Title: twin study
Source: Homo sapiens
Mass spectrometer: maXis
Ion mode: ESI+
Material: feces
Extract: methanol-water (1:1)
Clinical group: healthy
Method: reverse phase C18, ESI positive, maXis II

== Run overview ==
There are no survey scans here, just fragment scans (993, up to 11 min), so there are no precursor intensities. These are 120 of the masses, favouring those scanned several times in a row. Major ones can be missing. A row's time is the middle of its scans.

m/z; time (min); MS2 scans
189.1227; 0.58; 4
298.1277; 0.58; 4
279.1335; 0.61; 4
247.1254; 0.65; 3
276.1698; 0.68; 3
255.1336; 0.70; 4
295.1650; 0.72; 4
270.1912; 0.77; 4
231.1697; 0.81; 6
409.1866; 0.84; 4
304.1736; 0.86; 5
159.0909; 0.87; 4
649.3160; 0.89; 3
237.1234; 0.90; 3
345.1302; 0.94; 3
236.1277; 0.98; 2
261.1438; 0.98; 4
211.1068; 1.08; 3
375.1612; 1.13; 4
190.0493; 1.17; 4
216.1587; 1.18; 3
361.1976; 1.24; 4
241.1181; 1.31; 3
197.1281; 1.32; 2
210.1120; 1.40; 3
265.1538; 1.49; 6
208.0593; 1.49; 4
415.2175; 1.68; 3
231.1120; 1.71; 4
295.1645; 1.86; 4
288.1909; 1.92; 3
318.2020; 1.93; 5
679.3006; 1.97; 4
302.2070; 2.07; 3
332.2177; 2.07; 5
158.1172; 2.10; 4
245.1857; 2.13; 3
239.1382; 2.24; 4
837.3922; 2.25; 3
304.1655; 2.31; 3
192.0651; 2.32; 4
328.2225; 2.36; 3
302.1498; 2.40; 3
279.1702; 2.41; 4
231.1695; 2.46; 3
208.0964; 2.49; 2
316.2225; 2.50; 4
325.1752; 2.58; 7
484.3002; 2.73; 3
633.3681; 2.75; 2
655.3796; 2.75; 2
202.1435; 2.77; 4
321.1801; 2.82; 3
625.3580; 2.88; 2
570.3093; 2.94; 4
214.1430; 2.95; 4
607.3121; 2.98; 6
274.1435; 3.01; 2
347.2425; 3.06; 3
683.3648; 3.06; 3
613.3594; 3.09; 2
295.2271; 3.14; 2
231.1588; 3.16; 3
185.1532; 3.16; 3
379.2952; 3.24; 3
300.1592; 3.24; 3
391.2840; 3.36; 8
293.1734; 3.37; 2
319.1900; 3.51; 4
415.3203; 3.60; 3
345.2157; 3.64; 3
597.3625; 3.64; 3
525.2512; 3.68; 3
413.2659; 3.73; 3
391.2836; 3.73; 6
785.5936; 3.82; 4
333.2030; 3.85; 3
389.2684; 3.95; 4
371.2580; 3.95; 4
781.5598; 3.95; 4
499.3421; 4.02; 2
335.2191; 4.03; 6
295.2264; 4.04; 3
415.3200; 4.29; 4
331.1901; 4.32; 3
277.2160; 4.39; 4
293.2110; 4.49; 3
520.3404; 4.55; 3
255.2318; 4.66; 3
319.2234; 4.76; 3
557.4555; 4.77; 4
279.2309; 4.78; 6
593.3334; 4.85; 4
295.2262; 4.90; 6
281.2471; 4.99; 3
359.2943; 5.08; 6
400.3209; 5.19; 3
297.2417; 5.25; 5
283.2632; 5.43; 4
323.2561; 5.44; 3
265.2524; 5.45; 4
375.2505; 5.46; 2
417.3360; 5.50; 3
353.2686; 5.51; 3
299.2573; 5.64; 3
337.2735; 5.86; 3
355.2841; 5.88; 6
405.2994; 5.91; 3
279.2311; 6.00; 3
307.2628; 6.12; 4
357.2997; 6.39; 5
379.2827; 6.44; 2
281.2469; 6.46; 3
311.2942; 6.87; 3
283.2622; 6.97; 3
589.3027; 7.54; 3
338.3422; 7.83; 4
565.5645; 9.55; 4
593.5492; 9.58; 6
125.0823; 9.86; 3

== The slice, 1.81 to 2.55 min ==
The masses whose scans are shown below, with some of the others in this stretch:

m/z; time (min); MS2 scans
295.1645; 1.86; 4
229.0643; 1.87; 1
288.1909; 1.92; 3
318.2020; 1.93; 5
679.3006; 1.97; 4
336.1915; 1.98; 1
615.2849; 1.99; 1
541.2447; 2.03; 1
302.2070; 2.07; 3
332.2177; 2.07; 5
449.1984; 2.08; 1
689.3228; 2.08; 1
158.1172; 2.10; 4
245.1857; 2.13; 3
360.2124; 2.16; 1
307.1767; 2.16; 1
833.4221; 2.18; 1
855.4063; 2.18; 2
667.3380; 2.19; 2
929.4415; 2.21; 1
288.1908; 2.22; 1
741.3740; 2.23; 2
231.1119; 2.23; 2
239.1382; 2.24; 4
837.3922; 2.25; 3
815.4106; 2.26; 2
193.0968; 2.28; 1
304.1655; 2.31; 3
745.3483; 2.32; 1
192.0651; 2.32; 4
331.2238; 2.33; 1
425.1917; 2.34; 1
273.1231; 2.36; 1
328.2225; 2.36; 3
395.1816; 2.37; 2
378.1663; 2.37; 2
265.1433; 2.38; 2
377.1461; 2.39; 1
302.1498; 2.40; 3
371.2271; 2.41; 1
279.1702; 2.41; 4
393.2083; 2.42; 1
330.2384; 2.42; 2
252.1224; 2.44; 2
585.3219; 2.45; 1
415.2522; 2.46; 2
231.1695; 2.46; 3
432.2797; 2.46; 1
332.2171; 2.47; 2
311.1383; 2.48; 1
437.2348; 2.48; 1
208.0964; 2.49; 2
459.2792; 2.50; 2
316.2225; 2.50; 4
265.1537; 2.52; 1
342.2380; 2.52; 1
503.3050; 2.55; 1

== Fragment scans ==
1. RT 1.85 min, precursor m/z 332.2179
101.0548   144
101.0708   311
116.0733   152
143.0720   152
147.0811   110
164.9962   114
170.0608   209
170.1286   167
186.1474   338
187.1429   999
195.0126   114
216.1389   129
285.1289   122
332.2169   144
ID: Ion formula probably C15H30N3O5+. This scan alone may not settle the call. Estimated probability 0.58.
Candidates for C15H29N3O5 [M+H]+, with the chance of each:
- Ser-Ile-Ile, CCC(C)C(NC(=O)C(NC(=O)C(N)CO)C(C)CC)C(=O)O 8%
- Thr-Val-Leu, CC(C)CC(NC(=O)C(NC(=O)C(N)C(C)O)C(C)C)C(=O)O 8%
- Ser-Ile-Leu, CCC(C)C(NC(=O)C(N)CO)C(=O)NC(CC(C)C)C(=O)O 6%
- Thr-Val-Ile, CCC(C)C(NC(=O)C(NC(=O)C(N)C(C)O)C(C)C)C(=O)O 6%
- Ser-Leu-Leu, CC(C)CC(NC(=O)C(CC(C)C)NC(=O)C(N)CO)C(=O)O 5%
- none of these 67%
Assigned peaks:
- m/z 101.0708 C4H9N2O+
- m/z 143.0720 C10H9N+•
- m/z 170.1286 C8H16N3O+
- m/z 186.1474 C10H20NO2+
- m/z 187.1429 C9H19N2O2+
- m/z 332.2169 C15H30N3O5+ precursor

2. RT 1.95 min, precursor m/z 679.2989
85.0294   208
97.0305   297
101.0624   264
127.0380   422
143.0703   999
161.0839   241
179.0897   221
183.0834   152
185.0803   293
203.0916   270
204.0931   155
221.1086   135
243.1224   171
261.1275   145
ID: Fragments with one fitting formula: 143.0703 C7H11O3+.

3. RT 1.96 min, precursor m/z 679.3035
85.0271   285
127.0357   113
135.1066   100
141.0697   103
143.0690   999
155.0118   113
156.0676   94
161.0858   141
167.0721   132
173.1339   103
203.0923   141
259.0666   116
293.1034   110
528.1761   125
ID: Fragments with one fitting formula: 141.0697 C11H9+.

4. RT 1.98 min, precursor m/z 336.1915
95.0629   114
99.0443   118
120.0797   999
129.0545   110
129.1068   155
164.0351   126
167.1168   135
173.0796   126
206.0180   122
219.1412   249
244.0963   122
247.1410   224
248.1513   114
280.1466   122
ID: Fragments with one fitting formula: 129.0545 C6H9O3+, 120.0797 C8H10N+, 99.0443 C5H7O2+. Commonly read as 120.0797 (phenylalanine immonium), though other structures fit.

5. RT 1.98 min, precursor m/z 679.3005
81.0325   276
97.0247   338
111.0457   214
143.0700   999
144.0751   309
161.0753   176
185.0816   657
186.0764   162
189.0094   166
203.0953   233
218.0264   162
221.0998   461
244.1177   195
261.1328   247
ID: Fragments with one fitting formula: 143.0700 C7H11O3+.

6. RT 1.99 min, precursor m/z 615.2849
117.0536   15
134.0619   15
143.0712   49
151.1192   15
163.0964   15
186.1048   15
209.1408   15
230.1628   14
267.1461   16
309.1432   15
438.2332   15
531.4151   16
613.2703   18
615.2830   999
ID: Fragments with one fitting formula: 117.0536 C5H9O3+.

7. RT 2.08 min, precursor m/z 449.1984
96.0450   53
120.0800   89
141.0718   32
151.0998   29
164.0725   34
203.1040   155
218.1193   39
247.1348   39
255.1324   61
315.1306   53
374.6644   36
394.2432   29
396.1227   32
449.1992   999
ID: Fragments with one fitting formula: 120.0800 C8H10N+, 96.0450 C5H6NO+. Commonly read as 120.0800 (phenylalanine immonium), though other structures fit.

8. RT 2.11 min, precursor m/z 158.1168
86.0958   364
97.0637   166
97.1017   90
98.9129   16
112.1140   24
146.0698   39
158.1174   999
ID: The ion is C8H16NO2+. This scan alone may not settle the call. Estimated probability 0.96.
Assigned peaks:
- m/z 86.0958 C5H12N+ loss of C3H4O2
- m/z 97.0637 C6H9O+ loss of C2H7NO
- m/z 97.1017 C7H13+ loss of CH3NO2
- m/z 158.1174 C8H16NO2+ precursor

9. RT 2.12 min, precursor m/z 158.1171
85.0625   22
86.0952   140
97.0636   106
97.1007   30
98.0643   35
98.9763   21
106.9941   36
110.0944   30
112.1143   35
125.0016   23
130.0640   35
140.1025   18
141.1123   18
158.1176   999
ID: The ion is C8H16NO2+. Estimated probability 0.99.
Assigned peaks:
- m/z 86.0952 C5H12N+ loss of C3H4O2
- m/z 97.0636 C6H9O+ loss of C2H7NO
- m/z 97.1007 C7H13+ loss of CH3NO2
- m/z 158.1176 C8H16NO2+ precursor

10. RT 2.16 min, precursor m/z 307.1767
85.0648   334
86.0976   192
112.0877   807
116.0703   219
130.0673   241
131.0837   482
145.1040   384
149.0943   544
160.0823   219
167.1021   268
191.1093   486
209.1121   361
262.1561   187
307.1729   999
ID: Mass differences fit CH3NO to 262.1561. Fragments with one fitting formula: 116.0703 C5H10NO2+, 85.0648 C5H9O+.

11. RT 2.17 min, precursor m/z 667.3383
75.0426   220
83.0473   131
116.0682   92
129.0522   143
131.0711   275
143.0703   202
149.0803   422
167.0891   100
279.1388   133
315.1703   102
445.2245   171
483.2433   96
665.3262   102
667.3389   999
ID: Fragments with one fitting formula: 143.0703 C7H11O3+.

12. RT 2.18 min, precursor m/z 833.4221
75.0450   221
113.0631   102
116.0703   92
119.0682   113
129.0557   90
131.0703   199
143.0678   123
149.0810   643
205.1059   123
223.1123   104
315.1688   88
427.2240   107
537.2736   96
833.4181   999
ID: Fragments with one fitting formula: 131.0703 C6H11O3+, 116.0703 C5H10NO2+.

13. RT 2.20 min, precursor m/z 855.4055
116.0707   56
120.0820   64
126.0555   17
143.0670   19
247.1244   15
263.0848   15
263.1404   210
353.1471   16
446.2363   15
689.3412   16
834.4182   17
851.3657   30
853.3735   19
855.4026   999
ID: Fragments with one fitting formula: 126.0555 C6H8NO2+, 116.0707 C5H10NO2+.

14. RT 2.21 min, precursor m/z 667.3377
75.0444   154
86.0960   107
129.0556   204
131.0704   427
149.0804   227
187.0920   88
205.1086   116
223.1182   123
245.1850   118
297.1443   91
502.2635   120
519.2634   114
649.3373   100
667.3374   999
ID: Fragments with one fitting formula: 131.0704 C6H11O3+, 86.0960 C5H12N+, 75.0444 C3H7O2+. Commonly read as 86.0960 (leucine or isoleucine immonium), though other structures fit.

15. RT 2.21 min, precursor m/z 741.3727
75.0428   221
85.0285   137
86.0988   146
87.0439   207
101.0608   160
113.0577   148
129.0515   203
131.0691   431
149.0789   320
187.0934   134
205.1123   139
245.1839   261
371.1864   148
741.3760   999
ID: Fragments with one fitting formula: 87.0439 C4H7O2+, 85.0285 C4H5O2+, 75.0428 C3H7O2+.

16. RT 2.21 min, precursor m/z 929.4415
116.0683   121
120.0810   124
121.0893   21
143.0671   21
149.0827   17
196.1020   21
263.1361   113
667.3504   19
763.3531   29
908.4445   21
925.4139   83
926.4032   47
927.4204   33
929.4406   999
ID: Fragments with one fitting formula: 120.0810 C8H10N+. Commonly read as 120.0810 (phenylalanine immonium), though other structures fit.

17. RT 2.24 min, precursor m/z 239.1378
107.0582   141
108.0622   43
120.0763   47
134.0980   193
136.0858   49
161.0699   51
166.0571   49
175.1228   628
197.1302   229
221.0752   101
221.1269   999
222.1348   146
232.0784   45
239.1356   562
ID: Mass differences fit H2O to 221.1269, CH2O2 + H2O to 175.1228. Tentative formulas, best first: C12H19N2O3+, score 0.94. The first would be C12H18N2O3 as [M+H]+. If C12H19N2O3+: assigned ions: 221.1269 C12H17N2O2+, 175.1228 C11H15N2+, 161.0699 C9H9N2O+.

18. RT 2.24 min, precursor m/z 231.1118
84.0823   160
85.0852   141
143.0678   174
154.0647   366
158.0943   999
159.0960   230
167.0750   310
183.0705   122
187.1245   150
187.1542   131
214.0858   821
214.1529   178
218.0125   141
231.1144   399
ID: Ion C13H15N2O2+, likely [M+H]+ of C13H14N2O2; structure open. Some main peaks are unassigned, so the spectrum may be mixed.

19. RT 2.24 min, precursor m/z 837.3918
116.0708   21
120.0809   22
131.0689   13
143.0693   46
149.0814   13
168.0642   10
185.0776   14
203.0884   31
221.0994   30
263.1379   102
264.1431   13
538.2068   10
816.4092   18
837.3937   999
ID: Fragments with one fitting formula: 120.0809 C8H10N+, 116.0708 C5H10NO2+. Commonly read as 120.0809 (phenylalanine immonium), though other structures fit.

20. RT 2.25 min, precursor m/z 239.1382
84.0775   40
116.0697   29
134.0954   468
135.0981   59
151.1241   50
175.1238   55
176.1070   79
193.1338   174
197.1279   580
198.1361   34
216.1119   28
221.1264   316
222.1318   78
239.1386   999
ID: Ion C12H19N2O3+, likely [M+H]+ of C12H18N2O3; structure open. Estimated probability 0.95. Likely class: Carboxylic acids and derivatives.
Candidates for C12H18N2O3 [M+H]+, with the chance of each:
- CC(=O)NC(CCCCn1cccc1)C(=O)O (in silico) 13%
- CC(=O)c1cccn1CCCCC(N)C(=O)O (in silico) 6%
- none of these 81%
Assigned peaks:
- m/z 116.0697 C5H10NO2+
- m/z 134.0954 C9H12N+
- m/z 176.1070 C11H14NO+ loss of CH5NO2
- m/z 193.1338 C11H17N2O+ loss of CH2O2
- m/z 197.1279 C10H17N2O2+ loss of C2H2O
- m/z 221.1264 C12H17N2O2+ loss of H2O
- m/z 239.1386 C12H19N2O3+ precursor

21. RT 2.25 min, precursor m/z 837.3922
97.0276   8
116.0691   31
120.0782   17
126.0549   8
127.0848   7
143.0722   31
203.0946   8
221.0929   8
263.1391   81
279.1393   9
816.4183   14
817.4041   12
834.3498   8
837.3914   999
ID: Fragments with one fitting formula: 126.0549 C6H8NO2+, 116.0691 C5H10NO2+.

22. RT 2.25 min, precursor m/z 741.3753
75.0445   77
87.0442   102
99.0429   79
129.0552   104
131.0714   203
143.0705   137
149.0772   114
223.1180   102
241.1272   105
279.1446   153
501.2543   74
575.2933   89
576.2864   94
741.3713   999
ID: Fragments with one fitting formula: 143.0705 C7H11O3+, 87.0442 C4H7O2+, 75.0445 C3H7O2+.

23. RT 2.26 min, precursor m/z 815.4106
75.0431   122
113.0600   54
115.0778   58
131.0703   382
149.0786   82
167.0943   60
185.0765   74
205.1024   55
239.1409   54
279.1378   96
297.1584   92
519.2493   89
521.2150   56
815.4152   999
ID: Fragments with one fitting formula: 131.0703 C6H11O3+, 113.0600 C6H9O2+, 75.0431 C3H7O2+.

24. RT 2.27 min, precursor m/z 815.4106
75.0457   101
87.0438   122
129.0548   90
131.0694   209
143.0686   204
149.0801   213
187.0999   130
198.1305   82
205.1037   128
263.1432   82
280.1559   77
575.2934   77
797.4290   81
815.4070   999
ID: Fragments with one fitting formula: 129.0548 C6H9O3+, 87.0438 C4H7O2+.

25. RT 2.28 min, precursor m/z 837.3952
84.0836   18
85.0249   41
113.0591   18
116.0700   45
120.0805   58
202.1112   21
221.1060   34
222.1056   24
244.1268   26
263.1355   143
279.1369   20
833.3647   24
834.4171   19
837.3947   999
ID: Fragments with one fitting formula: 120.0805 C8H10N+, 116.0700 C5H10NO2+. Commonly read as 120.0805 (phenylalanine immonium), though other structures fit.

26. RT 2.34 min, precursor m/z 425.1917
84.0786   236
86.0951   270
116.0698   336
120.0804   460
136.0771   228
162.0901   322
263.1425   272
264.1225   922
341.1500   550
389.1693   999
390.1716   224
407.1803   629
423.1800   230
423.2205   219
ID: Ion formula probably C20H29N2O8+. The call may need more than this one scan. Estimated probability 0.52.
Assigned peaks:
- m/z 86.0951 C5H12N+
- m/z 116.0698 C5H10NO2+
- m/z 120.0804 C8H10N+
- m/z 162.0901 C10H12NO+
- m/z 263.1425 C19H19O+
- m/z 264.1225 C14H18NO4+
- m/z 341.1500 C19H21N2O4+
- m/z 389.1693 C20H25N2O6+ loss of 2 H2O
- m/z 407.1803 C20H27N2O7+ loss of H2O

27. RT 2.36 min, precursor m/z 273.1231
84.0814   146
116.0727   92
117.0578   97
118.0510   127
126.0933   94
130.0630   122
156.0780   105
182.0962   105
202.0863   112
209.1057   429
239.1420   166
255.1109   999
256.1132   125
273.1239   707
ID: Ion C15H17N2O3+, likely [M+H]+ of C15H16N2O3; structure open. Estimated probability 0.80.
Candidates for C15H16N2O3 [M+H]+, with the chance of each:
- 2-morpholin-4-yl-5-pyrrol-1-ylbenzoic acid, O=C(O)c1cc(-n2cccc2)ccc1N1CCOCC1 14%
- none of these 86%
Assigned peaks:
- m/z 84.0814 C5H10N+
- m/z 118.0510 C7H6N2+•
- m/z 182.0962 C13H12N+ loss of C2H5NO3
- m/z 202.0863 C12H12NO2+ loss of C3H5NO
- m/z 209.1057 C14H13N2+ loss of CH2O2 + H2O
- m/z 255.1109 C15H15N2O2+ loss of H2O
- m/z 273.1239 C15H17N2O3+ precursor

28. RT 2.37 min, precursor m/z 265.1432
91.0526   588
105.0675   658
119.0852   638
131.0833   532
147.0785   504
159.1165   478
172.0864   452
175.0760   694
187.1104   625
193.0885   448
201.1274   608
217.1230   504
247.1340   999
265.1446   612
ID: Mass differences fit CH2O2 + H2O to 201.1274, C6H10O4 to 119.0852. Fragments with one fitting formula: 159.1165 C12H15+, 119.0852 C9H11+.

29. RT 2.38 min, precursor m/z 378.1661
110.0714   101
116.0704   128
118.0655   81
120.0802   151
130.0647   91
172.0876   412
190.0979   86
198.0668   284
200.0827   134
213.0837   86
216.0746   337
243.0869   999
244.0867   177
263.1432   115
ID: Ion formula probably C15H28N3O6S+. The call may need more than this one scan. Estimated probability 0.54.
Candidates for C15H27N3O6S [M+H]+, with the chance of each:
- Ile-Asp-Met, CCC(C)C(N)C(=O)NC(CC(=O)O)C(=O)NC(CCSC)C(=O)O 22%
- none of these 78%
Assigned peaks:
- m/z 110.0714 C5H8N3+
- m/z 116.0704 C5H10NO2+
- m/z 118.0655 C8H8N+
- m/z 120.0802 C8H10N+
- m/z 130.0647 C9H8N+
- m/z 172.0876 C12H12O+•
- m/z 200.0827 C13H12O2+•
- m/z 216.0746 C8H12N2O5+•
- m/z 244.0867 C10H16N2O3S+•
- m/z 263.1432 C14H21N3S+•

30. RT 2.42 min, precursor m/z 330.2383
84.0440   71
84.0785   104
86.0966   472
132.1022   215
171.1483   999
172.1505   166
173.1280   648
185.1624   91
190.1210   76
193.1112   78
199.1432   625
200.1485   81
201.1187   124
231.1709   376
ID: Ion C16H32N3O4+, likely [M+H]+ of C16H31N3O4; structure open. Estimated probability 0.94.
Candidates for C16H31N3O4 [M+H]+, with the chance of each:
- Val-Val-Ile, CCC(C)C(NC(=O)C(NC(=O)C(N)C(C)C)C(C)C)C(=O)O 16%
- Val-Val-Leu, CC(C)CC(NC(=O)C(NC(=O)C(N)C(C)C)C(C)C)C(=O)O 12%
- none of these 72%
Assigned peaks:
- m/z 84.0440 C4H6NO+
- m/z 86.0966 C5H12N+
- m/z 132.1022 C6H14NO2+
- m/z 171.1483 C9H19N2O+
- m/z 173.1280 C8H17N2O2+
- m/z 199.1432 C10H19N2O2+
- m/z 231.1709 C11H23N2O3+ loss of C5H9NO

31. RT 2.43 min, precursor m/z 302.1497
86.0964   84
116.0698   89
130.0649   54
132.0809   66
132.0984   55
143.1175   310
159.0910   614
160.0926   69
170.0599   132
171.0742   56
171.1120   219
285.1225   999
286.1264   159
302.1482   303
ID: Formula C16H19N3O3, ion [M+H]+. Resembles trp-pro (NC(Cc1c[nH]c2ccccc12)C(=O)N1CCCC1C(=O)O) but not peak for peak; possibly an isomer. Compound class: Carboxylic acids and derivatives.
Assigned peaks:
- m/z 132.0809 C9H10N+
- m/z 159.0910 C10H11N2+
- m/z 170.0599 C11H8NO+
- m/z 285.1225 C16H17N2O3+ loss of NH3
- m/z 302.1482 C16H20N3O3+ precursor

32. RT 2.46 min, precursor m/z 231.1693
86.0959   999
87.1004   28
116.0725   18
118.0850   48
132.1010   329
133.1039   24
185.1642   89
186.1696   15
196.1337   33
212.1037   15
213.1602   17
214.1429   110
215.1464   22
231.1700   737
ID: The ion is C11H23N2O3+. Estimated probability 1.00. Likely class: Carboxylic acids and derivatives.
Assigned peaks:
- m/z 86.0959 C5H12N+
- m/z 118.0850 C5H12NO2+
- m/z 132.1010 C6H14NO2+ loss of C5H9NO
- m/z 185.1642 C10H21N2O+ loss of CH2O2
- m/z 214.1429 C11H20NO3+ loss of NH3
- m/z 231.1700 C11H23N2O3+ precursor

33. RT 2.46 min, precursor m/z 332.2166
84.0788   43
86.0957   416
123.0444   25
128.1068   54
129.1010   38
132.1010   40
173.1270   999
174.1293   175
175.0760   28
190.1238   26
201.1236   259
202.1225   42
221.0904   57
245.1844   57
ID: Ion C15H30N3O5+, likely [M+H]+ of C15H29N3O5; structure open. Estimated probability 0.96. Likely class: Carboxylic acids and derivatives.
Candidates for C15H29N3O5 [M+H]+, with the chance of each:
- Ser-Leu-Leu, CC(C)CC(NC(=O)C(CC(C)C)NC(=O)C(N)CO)C(=O)O 23%
- Ser-Leu-Ile, CCC(C)C(NC(=O)C(CC(C)C)NC(=O)C(N)CO)C(=O)O 9%
- Ser-Ile-Leu, CCC(C)C(NC(=O)C(N)CO)C(=O)NC(CC(C)C)C(=O)O 7%
- Ser-Ile-Ile, CCC(C)C(NC(=O)C(NC(=O)C(N)CO)C(C)CC)C(=O)O 5%
- none of these 56%
Assigned peaks:
- m/z 86.0957 C5H12N+
- m/z 128.1068 C7H14NO+
- m/z 173.1270 C8H17N2O2+
- m/z 201.1236 C9H17N2O3+
- m/z 202.1225 C13H16NO+
- m/z 245.1844 C12H25N2O3+ loss of C3H5NO2

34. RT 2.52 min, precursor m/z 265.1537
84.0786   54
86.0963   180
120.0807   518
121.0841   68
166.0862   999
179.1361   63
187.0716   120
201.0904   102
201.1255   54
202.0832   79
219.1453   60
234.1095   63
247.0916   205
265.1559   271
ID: Ion C14H21N2O3+, likely [M+H]+ of C14H20N2O3; structure open. Estimated probability 0.90. Likely class: Carboxylic acids and derivatives.
Candidates for C14H20N2O3 [M+H]+, with the chance of each:
- 2-(5-aminopentanoylamino)-3-phenylpropanoic acid, NCCCCC(=O)NC(Cc1ccccc1)C(=O)O 22%
- Valylphenylalanine, CC(C)C(N)C(=O)NC(Cc1ccccc1)C(=O)O 5%
- none of these 73%
Assigned peaks:
- m/z 86.0963 C5H12N+
- m/z 120.0807 C8H10N+
- m/z 166.0862 C9H12NO2+ loss of C5H9NO
- m/z 201.0904 C13H13O2+
- m/z 265.1559 C14H21N2O3+ precursor

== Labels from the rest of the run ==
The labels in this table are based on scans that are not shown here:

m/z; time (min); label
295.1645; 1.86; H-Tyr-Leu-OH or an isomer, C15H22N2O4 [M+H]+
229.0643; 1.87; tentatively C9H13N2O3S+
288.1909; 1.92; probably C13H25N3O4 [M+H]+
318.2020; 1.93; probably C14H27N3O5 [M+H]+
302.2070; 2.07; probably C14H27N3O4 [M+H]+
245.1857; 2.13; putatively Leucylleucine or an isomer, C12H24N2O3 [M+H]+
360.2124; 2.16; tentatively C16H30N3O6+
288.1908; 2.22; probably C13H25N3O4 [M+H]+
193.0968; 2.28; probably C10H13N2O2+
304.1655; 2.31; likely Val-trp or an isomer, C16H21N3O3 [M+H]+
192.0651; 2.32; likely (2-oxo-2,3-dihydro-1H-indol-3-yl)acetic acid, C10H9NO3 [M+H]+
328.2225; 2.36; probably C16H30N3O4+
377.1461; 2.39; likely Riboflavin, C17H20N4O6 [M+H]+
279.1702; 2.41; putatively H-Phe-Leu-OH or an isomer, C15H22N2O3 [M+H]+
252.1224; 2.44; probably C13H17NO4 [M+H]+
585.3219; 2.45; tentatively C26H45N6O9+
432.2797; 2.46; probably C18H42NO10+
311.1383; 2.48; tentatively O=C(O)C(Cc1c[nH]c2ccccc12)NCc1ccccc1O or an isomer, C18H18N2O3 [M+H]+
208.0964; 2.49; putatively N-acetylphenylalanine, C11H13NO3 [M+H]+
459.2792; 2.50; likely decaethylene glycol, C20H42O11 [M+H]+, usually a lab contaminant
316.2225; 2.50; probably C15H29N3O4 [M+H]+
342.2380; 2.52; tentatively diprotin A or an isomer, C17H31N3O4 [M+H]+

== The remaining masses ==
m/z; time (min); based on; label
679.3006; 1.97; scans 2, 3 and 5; unlabelled
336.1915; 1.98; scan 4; unlabelled
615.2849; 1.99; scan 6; unlabelled
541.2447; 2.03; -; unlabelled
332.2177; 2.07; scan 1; tentatively C15H30N3O5+
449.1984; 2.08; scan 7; unlabelled
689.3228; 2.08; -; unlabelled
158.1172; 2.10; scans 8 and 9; probably C8H16NO2+
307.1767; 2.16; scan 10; unlabelled
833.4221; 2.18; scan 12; unlabelled
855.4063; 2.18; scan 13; unlabelled
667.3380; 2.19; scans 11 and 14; unlabelled
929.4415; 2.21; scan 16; unlabelled
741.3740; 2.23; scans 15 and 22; unlabelled
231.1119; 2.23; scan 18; probably C13H14N2O2 [M+H]+ (the spectrum may be mixed)
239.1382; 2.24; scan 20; probably C12H18N2O3 [M+H]+
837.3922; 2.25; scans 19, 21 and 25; unlabelled
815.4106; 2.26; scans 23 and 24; unlabelled
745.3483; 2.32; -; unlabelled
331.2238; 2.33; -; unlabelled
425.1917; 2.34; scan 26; tentatively C20H29N2O8+
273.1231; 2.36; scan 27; probably C15H16N2O3 [M+H]+
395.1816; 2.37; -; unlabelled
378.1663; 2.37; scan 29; tentatively C15H28N3O6S+
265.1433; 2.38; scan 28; unlabelled
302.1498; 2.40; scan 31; tentatively trp-pro or an isomer, C16H19N3O3 [M+H]+
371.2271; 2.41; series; probably a PEG-type polymer or detergent, one of a series with steps of C2H4O
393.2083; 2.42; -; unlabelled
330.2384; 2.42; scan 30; probably C16H31N3O4 [M+H]+
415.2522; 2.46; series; probably a PEG-type polymer or detergent, one of a series with steps of C2H4O
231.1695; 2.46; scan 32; C11H23N2O3+
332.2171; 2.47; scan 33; probably C15H29N3O5 [M+H]+
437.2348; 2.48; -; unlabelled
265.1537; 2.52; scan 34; probably C14H20N2O3 [M+H]+
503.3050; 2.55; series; probably a PEG-type polymer or detergent, one of a series with steps of C2H4O